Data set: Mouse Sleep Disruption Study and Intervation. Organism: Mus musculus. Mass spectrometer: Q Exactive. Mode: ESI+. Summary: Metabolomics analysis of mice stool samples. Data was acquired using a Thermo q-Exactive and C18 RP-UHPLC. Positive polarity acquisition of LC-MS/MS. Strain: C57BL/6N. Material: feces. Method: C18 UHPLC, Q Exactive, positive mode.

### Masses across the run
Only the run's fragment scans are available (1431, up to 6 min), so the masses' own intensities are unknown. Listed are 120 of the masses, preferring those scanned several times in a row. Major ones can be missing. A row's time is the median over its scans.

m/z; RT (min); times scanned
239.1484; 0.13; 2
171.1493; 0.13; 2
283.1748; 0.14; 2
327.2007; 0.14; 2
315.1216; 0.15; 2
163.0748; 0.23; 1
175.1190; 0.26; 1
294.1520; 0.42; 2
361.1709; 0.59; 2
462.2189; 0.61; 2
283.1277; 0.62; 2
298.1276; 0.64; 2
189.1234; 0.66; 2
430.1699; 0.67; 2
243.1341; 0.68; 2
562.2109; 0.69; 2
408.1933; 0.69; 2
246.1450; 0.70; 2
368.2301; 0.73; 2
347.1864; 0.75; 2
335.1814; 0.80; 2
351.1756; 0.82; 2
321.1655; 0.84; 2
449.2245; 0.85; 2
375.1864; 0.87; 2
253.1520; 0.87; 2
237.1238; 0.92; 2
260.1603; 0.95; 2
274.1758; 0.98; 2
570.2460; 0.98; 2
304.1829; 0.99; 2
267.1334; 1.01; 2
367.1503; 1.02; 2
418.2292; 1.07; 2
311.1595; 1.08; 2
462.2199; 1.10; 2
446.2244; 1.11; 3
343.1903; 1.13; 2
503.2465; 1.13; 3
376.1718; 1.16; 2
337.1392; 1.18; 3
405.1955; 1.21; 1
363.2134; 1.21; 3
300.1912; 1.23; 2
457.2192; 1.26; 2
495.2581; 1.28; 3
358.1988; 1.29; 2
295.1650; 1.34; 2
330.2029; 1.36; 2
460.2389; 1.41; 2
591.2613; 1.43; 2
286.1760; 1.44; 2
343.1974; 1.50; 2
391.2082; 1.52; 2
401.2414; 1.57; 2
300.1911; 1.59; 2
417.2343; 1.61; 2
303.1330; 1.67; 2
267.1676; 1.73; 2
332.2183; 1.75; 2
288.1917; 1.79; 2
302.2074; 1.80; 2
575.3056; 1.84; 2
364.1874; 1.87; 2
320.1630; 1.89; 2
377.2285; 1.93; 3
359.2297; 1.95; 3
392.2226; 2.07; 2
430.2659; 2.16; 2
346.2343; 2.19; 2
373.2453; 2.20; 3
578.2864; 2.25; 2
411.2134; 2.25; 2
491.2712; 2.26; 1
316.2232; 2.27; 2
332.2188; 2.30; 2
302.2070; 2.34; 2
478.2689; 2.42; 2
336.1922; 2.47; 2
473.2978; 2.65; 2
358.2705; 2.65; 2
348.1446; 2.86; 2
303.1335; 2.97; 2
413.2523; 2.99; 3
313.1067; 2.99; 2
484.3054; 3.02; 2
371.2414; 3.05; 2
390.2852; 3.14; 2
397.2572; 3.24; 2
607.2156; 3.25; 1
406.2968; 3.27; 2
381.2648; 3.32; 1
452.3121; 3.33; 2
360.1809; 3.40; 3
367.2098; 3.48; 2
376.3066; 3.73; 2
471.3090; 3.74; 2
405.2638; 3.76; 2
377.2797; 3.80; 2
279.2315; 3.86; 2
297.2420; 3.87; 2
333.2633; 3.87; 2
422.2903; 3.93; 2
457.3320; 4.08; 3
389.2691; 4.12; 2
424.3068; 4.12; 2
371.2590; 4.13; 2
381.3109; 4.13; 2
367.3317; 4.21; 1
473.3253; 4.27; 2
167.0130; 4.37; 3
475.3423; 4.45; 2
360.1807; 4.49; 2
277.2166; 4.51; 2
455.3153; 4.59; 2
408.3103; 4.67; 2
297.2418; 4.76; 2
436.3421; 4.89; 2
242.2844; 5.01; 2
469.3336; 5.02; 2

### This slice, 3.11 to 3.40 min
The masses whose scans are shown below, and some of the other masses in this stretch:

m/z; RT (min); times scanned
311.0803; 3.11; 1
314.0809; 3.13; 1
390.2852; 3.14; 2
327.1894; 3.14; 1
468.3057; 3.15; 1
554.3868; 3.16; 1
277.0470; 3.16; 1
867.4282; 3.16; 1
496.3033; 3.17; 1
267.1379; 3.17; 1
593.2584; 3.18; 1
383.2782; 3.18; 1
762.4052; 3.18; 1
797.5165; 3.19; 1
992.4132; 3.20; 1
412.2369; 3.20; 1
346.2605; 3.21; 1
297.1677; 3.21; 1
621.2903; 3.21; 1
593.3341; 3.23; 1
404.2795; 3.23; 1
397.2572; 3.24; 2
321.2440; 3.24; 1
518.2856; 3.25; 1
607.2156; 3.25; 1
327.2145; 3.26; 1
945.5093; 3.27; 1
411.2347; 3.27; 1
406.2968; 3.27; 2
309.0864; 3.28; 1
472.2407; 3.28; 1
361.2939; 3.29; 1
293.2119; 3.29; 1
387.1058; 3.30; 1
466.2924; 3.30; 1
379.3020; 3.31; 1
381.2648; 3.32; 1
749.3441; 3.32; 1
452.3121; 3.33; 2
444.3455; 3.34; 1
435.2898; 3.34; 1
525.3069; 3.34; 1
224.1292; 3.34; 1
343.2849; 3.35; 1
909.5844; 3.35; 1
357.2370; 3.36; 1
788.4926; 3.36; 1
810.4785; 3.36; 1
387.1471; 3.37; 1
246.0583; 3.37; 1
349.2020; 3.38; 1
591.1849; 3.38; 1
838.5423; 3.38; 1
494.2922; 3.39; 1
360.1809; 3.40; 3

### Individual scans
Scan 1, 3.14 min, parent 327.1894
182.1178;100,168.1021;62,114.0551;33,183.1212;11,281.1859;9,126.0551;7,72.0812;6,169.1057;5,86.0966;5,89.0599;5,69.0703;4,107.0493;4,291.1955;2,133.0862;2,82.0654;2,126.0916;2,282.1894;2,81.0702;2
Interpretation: Likely formula C16H26N2O5 ([M+H]+, ion C16H27N2O5+).
Peaks: 72.0812 C4H10N+ | 86.0966 C5H12N+ | 89.0599 C4H9O2+ | 114.0551 C5H8NO2+ | 126.0551 C6H8NO2+ | 168.1021 C9H14NO2+ | 182.1178 C10H16NO2+ | 281.1859 C15H25N2O3+ (CH2O2 lost)

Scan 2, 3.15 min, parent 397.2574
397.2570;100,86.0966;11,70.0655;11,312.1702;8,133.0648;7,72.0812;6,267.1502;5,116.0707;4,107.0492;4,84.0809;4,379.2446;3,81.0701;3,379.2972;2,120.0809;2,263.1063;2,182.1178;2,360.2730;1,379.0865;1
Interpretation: Small ions: 116.0707 C5H10NO2+, 86.0966 C5H12N+, 84.0809 C5H10N+, 81.0701 C6H9+, 72.0812 C4H10N+, 70.0655 C4H8N+. Commonly read as 86.0966 (leucine or isoleucine immonium), 84.0809 (lysine or pipecolate immonium), 70.0655 (proline immonium), though other structures fit.

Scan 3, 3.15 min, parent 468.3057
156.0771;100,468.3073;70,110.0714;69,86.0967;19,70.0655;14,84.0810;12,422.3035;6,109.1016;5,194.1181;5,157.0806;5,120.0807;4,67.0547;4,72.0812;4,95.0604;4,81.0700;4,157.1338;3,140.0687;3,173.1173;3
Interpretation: Best ion formula, uncertain: C24H42N3O6+. A better scan would help confirm this.
Peaks: 67.0547 C5H7+ | 70.0655 C4H8N+ | 72.0812 C4H10N+ | 84.0810 C5H10N+ | 86.0967 C5H12N+ | 95.0604 C5H7N2+ | 109.1016 C8H13+ | 110.0714 C5H8N3+ | 156.0771 C6H10N3O2+ | 194.1181 C11H16NO2+ | 422.3035 C23H40N3O4+ (CH2O2 lost) | 468.3073 C24H42N3O6+ (precursor)

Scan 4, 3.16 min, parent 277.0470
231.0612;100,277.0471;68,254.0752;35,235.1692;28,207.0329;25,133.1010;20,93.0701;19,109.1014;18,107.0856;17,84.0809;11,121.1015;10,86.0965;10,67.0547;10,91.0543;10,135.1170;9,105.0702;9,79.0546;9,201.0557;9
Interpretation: Small ions: 121.1015 C9H13+, 109.1014 C8H13+, 107.0856 C8H11+, 105.0702 C8H9+, 93.0701 C7H9+, 91.0543 C7H7+, 79.0546 C6H7+, 67.0547 C5H7+.

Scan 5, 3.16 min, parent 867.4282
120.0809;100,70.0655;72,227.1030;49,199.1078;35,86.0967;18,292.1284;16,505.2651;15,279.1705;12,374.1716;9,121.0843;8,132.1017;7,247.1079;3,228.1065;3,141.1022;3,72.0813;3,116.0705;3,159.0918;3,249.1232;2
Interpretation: Best ion formula, uncertain: C42H59N8O12+.
Peaks: 70.0655 C4H8N+ | 86.0967 C5H12N+ | 132.1017 C6H14NO2+ | 199.1078 C9H15N2O3+ | 279.1705 C15H23N2O3+ | 292.1284 C14H18N3O4+

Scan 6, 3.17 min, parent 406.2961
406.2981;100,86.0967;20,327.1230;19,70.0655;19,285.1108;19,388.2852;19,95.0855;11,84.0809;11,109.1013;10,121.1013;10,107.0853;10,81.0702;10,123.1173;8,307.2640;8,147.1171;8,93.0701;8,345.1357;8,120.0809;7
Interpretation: Best ion formula, uncertain: C24H40NO4+. A better scan would help confirm this.
Peaks: 70.0655 C4H8N+ | 81.0702 C6H9+ | 84.0809 C5H10N+ | 86.0967 C5H12N+ | 93.0701 C7H9+ | 95.0855 C7H11+ | 107.0853 C8H11+ | 109.1013 C8H13+ | 121.1013 C9H13+ | 123.1173 C9H15+ | 147.1171 C11H15+ | 307.2640 C20H35O2+ (C4H5NO2 lost) | 388.2852 C24H38NO3+ (H2O lost) | 406.2981 C24H40NO4+ (precursor)
Chance of each structure: CC(CCC(=O)O)C1CCC2C3C(=NO)CC4CC(O)CCC4(C)C3CCC12C as [M+H]+, p=0.15 | 3,6-Diketocholanic acid, CC(CCC(=O)O)C1CCC2C3CC(=O)C4CC(=O)CCC4(C)C3CCC12C as [M+NH4]+, p=0.06 | CC(CCC(=O)O)C1CCC2C3CCC4CC(O)CCC4(C)C3CC(=O)NC12C as [M+H]+, p=0.05 | CC(CCC(=O)O)C1CCC2C3C(O)CC4CC(N)CCC4(C)C3CC(=O)C12C as [M+H]+, p=0.05 | 3,7-Diketocholanic acid, CC(CCC(=O)O)C1CCC2C3C(=O)CC4CC(=O)CCC4(C)C3CCC12C as [M+NH4]+, p=0.05 | something else, p=0.64

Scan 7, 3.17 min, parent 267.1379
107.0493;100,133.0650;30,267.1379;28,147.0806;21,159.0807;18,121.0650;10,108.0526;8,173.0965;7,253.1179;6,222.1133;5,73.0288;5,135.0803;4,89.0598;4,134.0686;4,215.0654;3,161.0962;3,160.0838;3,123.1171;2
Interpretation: Likely formula C18H18O2 ([M+H]+, ion C18H19O2+).
Peaks: 73.0288 C3H5O2+ | 107.0493 C7H7O+ | 121.0650 C8H9O+ | 133.0650 C9H9O+ | 135.0803 C9H11O+ | 147.0806 C10H11O+ | 159.0807 C11H11O+ | 173.0965 C12H13O+ (C6H6O lost) | 267.1379 C18H19O2+ (precursor)
Chance of each structure for C18H18O2 [M+H]+: 4b,5,6,10b,11,12-hexahydrochrysene-2,8-diol, Oc1ccc2c(c1)CCC1c3ccc(O)cc3CCC21, p=0.08 | Oc1ccc2c(c1)CCC1(C2)Cc2ccc(O)cc2C1, p=0.05 | Oc1ccc2c(c1)CC1(CC2)Cc2ccc(O)cc2C1, p=0.04 | something else, p=0.83

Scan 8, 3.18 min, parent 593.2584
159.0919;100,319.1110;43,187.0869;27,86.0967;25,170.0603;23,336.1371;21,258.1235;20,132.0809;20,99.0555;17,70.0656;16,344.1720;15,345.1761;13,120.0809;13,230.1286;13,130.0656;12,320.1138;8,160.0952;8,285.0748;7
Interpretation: Likely formula C30H36N6O5S ([M+H]+, ion C30H37N6O5S+).
Peaks: 70.0656 C4H8N+ | 86.0967 C5H12N+ | 99.0555 C4H7N2O+ | 130.0656 C9H8N+ | 132.0809 C9H10N+ | 159.0919 C10H11N2+ | 187.0869 C11H11N2O+ | 230.1286 C13H16N3O+ | 344.1720 C17H22N5O3+
Chance of each structure for C30H36N6O5S [M+H]+: CSCCC(NC(=O)C(Cc1c[nH]c2ccccc12)NC(=O)C(Cc1c[nH]c2ccccc12)NC(=O)C(C)N)C(=O)O (in silico), p=0.09 | CSCCC(NC(=O)C(Cc1c[nH]c2ccccc12)NC(=O)C(C)NC(=O)C(N)Cc1c[nH]c2ccccc12)C(=O)O (in silico), p=0.06 | something else, p=0.85

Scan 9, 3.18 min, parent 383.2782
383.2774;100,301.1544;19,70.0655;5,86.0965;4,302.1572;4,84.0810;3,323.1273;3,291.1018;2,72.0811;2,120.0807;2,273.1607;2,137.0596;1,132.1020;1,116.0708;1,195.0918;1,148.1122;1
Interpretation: Small ions: 86.0965 C5H12N+, 84.0810 C5H10N+, 72.0811 C4H10N+, 70.0655 C4H8N+. Commonly read as 86.0965 (leucine or isoleucine immonium), 70.0655 (proline immonium), though other structures fit.

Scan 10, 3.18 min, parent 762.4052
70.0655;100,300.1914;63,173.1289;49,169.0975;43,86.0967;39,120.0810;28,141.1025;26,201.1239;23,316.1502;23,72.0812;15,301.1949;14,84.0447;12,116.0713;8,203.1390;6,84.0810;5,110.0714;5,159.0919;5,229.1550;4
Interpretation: Small ions: 116.0713 C5H10NO2+, 86.0967 C5H12N+, 84.0810 C5H10N+, 84.0447 C4H6NO+, 72.0812 C4H10N+, 70.0655 C4H8N+. Commonly read as 86.0967 (leucine or isoleucine immonium), 70.0655 (proline immonium), though other structures fit.

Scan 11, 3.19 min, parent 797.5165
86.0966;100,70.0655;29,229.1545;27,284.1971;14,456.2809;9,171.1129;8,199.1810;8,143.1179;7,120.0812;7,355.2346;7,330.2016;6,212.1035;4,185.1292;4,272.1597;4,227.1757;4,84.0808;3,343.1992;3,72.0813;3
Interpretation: Small ions: 86.0966 C5H12N+, 70.0655 C4H8N+. Commonly read as 86.0966 (leucine or isoleucine immonium), 70.0655 (proline immonium), though other structures fit.

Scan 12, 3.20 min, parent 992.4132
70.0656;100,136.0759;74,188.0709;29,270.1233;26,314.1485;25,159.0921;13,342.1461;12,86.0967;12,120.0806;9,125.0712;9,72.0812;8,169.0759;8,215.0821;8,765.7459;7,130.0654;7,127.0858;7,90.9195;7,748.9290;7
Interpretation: [M+H]+ of C50H57N9O13; probably Legumenin, CC(C)C1NC(=O)C2NC(=O)C(Cc3ccc(O)cc3)NC(=O)C3CCCN3C(=O)C3CC(Oc4ccc(cc4)CC(NC1=O)C(=O)NC(C(C)O)C(=O)NC(C(=O)O)Cc1cn2c2ccccc12)C(=O)N3 or a near isomer.
Peaks: 70.0656 C4H8N+ | 72.0812 C4H10N+ | 86.0967 C5H12N+ | 125.0712 C6H9N2O+ | 127.0858 C6H11N2O+ | 130.0654 C9H8N+ | 136.0759 C8H10NO+ | 159.0921 C10H11N2+ | 169.0759 C11H9N2+ | 188.0709 C11H10NO2+ | 215.0821 C12H11N2O2+ | 270.1233 C15H16N3O2+
Chance of each structure for C50H57N9O13 [M+H]+: Legumenin, CC(C)C1NC(=O)C2NC(=O)C(Cc3ccc(O)cc3)NC(=O)C3CCCN3C(=O)C3CC(Oc4ccc(cc4)CC(NC1=O)C(=O)NC(C(C)O)C(=O)NC(C(=O)O)Cc1cn2c2ccccc12)C(=O)N3, p=0.38 | something else, p=0.62

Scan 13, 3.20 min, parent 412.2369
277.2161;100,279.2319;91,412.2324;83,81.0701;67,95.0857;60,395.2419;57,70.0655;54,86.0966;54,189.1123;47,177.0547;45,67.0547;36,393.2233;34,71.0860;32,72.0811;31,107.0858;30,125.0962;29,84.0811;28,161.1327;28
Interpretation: Small ions: 161.1327 C12H17+, 107.0858 C8H11+, 95.0857 C7H11+, 86.0966 C5H12N+, 84.0811 C5H10N+, 81.0701 C6H9+, 72.0811 C4H10N+, 71.0860 C5H11+, 70.0655 C4H8N+, 67.0547 C5H7+. Commonly read as 86.0966 (leucine or isoleucine immonium), 84.0811 (lysine or pipecolate immonium), 70.0655 (proline immonium), though other structures fit.

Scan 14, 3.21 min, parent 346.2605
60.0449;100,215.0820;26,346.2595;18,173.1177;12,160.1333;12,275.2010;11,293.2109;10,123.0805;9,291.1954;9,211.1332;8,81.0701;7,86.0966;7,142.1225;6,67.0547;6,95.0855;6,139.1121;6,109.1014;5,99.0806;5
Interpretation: Best ion formula, uncertain: C18H36NO5+. A better scan would help confirm this.
Peaks: 60.0449 C2H6NO+ | 67.0547 C5H7+ | 81.0701 C6H9+ | 86.0966 C5H12N+ | 95.0855 C7H11+ | 99.0806 C6H11O+ | 109.1014 C8H13+ | 123.0805 C8H11O+ | 139.1121 C9H15O+ | 142.1225 C8H16NO+ | 160.1333 C8H18NO2+ | 173.1177 C9H17O3+ | 275.2010 C18H27O2+ | 293.2109 C18H29O3+ (2 H2O + NH3 lost) | 346.2595 C18H36NO5+ (precursor)

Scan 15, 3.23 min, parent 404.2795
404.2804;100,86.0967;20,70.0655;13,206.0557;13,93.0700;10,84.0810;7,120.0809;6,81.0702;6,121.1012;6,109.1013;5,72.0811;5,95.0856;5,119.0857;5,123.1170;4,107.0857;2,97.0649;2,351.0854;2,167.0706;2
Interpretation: Small ions: 123.1170 C9H15+, 121.1012 C9H13+, 119.0857 C9H11+, 109.1013 C8H13+, 107.0857 C8H11+, 95.0856 C7H11+, 93.0700 C7H9+, 86.0967 C5H12N+, 84.0810 C5H10N+, 81.0702 C6H9+, 72.0811 C4H10N+, 70.0655 C4H8N+. Commonly read as 86.0967 (leucine or isoleucine immonium), 84.0810 (lysine or pipecolate immonium), 70.0655 (proline immonium), though other structures fit.

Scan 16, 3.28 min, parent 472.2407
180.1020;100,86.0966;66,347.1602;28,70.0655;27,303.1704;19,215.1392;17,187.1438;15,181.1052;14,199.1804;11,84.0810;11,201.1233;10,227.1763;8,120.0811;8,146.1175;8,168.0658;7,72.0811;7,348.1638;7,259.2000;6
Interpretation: Small ions: 86.0966 C5H12N+, 84.0810 C5H10N+, 72.0811 C4H10N+, 70.0655 C4H8N+. Commonly read as 86.0966 (leucine or isoleucine immonium), 70.0655 (proline immonium), though other structures fit.

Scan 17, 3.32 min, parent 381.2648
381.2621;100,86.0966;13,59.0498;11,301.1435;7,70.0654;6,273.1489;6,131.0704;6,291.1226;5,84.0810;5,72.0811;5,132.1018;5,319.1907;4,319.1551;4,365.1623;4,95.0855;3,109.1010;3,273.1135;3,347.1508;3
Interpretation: Small ions: 109.1010 C8H13+, 95.0855 C7H11+, 86.0966 C5H12N+, 84.0810 C5H10N+, 72.0811 C4H10N+, 70.0654 C4H8N+, 59.0498 C3H7O+. Commonly read as 86.0966 (leucine or isoleucine immonium), 84.0810 (lysine or pipecolate immonium), 70.0654 (proline immonium), though other structures fit.

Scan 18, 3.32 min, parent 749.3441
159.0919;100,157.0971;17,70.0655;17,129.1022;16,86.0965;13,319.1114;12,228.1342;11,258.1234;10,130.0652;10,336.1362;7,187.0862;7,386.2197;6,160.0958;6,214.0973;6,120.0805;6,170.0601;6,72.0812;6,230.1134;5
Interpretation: Tentatively CSCCC(NC(=O)C(Cc1c[nH]c2ccccc12)NC(=O)C(Cc1c[nH]c2ccccc12)NC(=O)C(C)NC(=O)C(NC(=O)CN)C(C)C)C(=O)O or a related isomer (C37H48N8O7S, [M+H]+). Class: Polypeptides.
Peaks: 70.0655 C4H8N+ | 72.0812 C4H10N+ | 86.0965 C5H12N+ | 129.1022 C6H13N2O+ | 130.0652 C9H8N+ | 157.0971 C7H13N2O2+ | 159.0919 C10H11N2+ | 187.0862 C11H11N2O+ | 228.1342 C10H18N3O3+ | 230.1134 C9H16N3O4+
Chance of each structure for C37H48N8O7S [M+H]+: CSCCC(NC(=O)C(Cc1c[nH]c2ccccc12)NC(=O)C(Cc1c[nH]c2ccccc12)NC(=O)C(C)NC(=O)C(NC(=O)CN)C(C)C)C(=O)O, p=0.25 | something else, p=0.75

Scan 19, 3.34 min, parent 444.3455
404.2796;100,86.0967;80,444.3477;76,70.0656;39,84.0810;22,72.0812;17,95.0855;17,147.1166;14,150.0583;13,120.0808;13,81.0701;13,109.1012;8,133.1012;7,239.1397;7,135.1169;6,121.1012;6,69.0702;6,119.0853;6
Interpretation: Best ion formula, uncertain: C28H46NO3+.
Peaks: 69.0702 C5H9+ | 70.0656 C4H8N+ | 72.0812 C4H10N+ | 81.0701 C6H9+ | 84.0810 C5H10N+ | 86.0967 C5H12N+ | 95.0855 C7H11+ | 109.1012 C8H13+ | 119.0853 C9H11+ | 121.1012 C9H13+ | 133.1012 C10H13+ | 135.1169 C10H15+ | 147.1166 C11H15+ | 444.3477 C28H46NO3+ (precursor)

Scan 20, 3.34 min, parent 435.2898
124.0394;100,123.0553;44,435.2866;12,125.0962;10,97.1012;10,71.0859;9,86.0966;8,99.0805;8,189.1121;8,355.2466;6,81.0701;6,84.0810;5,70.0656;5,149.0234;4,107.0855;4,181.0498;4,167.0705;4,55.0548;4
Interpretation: Small ions: 97.1012 C7H13+, 86.0966 C5H12N+, 84.0810 C5H10N+, 81.0701 C6H9+, 71.0859 C5H11+, 70.0656 C4H8N+.

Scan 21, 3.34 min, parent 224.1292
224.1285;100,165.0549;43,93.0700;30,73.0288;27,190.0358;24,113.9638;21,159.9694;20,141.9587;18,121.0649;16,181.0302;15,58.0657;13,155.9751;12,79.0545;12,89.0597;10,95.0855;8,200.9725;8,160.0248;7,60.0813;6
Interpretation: Best ion formula, uncertain: C12H18NO3+.
Peaks: 58.0657 C3H8N+ | 60.0813 C3H10N+ | 73.0288 C3H5O2+ | 79.0545 C6H7+ | 93.0700 C7H9+ | 95.0855 C7H11+ | 121.0649 C8H9O+ | 165.0549 C9H9O3+ (C3H9N lost) | 224.1285 C12H18NO3+ (precursor)

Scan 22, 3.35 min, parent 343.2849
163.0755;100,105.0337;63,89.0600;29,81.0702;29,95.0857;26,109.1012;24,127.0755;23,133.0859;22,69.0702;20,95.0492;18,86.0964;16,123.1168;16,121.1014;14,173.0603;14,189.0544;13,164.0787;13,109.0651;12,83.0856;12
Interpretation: Small ions: 123.1168 C9H15+, 121.1014 C9H13+, 109.1012 C8H13+, 95.0857 C7H11+, 89.0600 C4H9O2+, 86.0964 C5H12N+, 83.0856 C6H11+, 81.0702 C6H9+, 69.0702 C5H9+. Commonly read as 89.0600 (polyethylene glycol unit), 86.0964 (leucine or isoleucine immonium), though other structures fit.

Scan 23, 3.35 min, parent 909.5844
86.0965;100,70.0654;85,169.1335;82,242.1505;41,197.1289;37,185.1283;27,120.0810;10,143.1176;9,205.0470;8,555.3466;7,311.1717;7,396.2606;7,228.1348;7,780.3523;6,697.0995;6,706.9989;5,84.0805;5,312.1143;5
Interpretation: Small ions: 86.0965 C5H12N+, 84.0805 C5H10N+, 70.0654 C4H8N+. Commonly read as 86.0965 (leucine or isoleucine immonium), 70.0654 (proline immonium), though other structures fit.

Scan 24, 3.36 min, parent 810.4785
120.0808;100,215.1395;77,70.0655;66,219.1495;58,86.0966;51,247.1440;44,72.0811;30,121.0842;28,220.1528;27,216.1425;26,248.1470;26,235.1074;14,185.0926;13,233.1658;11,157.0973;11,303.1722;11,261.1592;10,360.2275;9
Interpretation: Likely formula C40H65N7O9 ([M+Na]+, ion C40H65N7NaO9+). This ion alone may not settle the call.
Peaks: 70.0655 C4H8N+ | 72.0811 C4H10N+ | 86.0966 C5H12N+ | 157.0973 C7H13N2O2+ | 219.1495 C13H19N2O+ | 233.1658 C14H21N2O+ | 235.1074 C12H15N2O3+ | 247.1440 C14H19N2O2+

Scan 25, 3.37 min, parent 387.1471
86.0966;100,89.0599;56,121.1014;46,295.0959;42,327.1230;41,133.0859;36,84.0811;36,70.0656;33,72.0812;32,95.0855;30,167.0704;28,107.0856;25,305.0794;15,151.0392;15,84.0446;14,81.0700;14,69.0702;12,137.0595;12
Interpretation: Tentative formulas, best first: C20H24N2O4P+ 0.31. Small ions: 121.1014 C9H13+, 107.0856 C8H11+, 95.0855 C7H11+, 89.0599 C4H9O2+, 86.0966 C5H12N+, 84.0811 C5H10N+, 84.0446 C4H6NO+, 81.0700 C6H9+, 72.0812 C4H10N+, 70.0656 C4H8N+, 69.0702 C5H9+. Commonly read as 89.0599 (polyethylene glycol unit), 86.0966 (leucine or isoleucine immonium), 84.0811 (lysine or pipecolate immonium), though other structures fit.

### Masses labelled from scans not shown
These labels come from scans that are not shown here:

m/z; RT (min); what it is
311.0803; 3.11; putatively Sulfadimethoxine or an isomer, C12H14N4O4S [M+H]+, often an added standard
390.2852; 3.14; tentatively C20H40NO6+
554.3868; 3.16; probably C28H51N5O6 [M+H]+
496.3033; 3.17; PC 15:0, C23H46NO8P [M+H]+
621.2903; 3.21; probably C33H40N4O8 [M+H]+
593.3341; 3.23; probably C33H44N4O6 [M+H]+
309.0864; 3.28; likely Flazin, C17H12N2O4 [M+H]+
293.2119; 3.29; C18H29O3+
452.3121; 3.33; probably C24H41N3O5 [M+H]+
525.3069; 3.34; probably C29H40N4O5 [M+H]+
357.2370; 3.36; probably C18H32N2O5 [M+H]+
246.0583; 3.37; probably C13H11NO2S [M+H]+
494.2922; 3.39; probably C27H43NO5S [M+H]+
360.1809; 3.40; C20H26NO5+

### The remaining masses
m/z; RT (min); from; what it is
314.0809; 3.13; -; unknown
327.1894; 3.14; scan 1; probably C16H26N2O5 [M+H]+
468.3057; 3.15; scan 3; tentatively C24H42N3O6+
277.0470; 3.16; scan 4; unknown
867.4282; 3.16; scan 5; tentatively C42H59N8O12+
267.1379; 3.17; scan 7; probably C18H18O2 [M+H]+
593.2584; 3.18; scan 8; probably C30H36N6O5S [M+H]+
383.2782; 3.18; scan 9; unknown
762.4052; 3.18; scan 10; unknown
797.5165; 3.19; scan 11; unknown
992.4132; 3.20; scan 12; likely Legumenin or an isomer, C50H57N9O13 [M+H]+
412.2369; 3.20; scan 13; unknown
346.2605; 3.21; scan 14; tentatively C18H36NO5+
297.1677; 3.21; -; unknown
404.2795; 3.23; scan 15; unknown
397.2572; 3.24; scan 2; unknown
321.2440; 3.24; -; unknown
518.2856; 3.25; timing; probably [M+Na]+ of the molecule that gives 496.3033 (PC 15:0)
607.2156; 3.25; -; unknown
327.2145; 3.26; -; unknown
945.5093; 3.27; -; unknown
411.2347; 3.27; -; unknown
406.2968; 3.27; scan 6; tentatively C24H40NO4+
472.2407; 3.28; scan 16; unknown
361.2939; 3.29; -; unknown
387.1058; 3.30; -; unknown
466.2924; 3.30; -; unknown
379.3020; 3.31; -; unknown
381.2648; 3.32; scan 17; unknown
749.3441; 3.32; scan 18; tentatively CSCCC(NC(=O)C(Cc1c[nH]c2ccccc12)NC(=O)C(Cc1c[nH]c2ccccc12)NC(=O)C(C)NC(=O)C(NC(=O)CN)C(C)C)C(=O)O or an isomer, C37H48N8O7S [M+H]+
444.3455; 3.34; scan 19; tentatively C28H46NO3+
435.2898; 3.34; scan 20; unknown
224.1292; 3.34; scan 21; tentatively C12H18NO3+
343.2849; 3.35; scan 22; unknown
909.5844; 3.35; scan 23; unknown
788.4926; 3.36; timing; probably [M+H]+ of the molecule that gives 810.4785 (C40H65N7O9)
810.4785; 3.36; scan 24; probably C40H65N7O9 [M+Na]+
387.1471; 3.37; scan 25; unknown
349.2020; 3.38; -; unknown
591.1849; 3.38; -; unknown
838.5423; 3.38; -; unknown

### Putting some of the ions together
- At 3.17 min, 2 masses probably come from one molecule, PC 15:0 (C23H46NO8P): 496.3033 [M+H]+ and 518.2856 [M+Na]+.
- At 3.36 min, 2 masses probably come from one molecule, C40H65N7O9: 810.4785 [M+Na]+ and 788.4926 [M+H]+.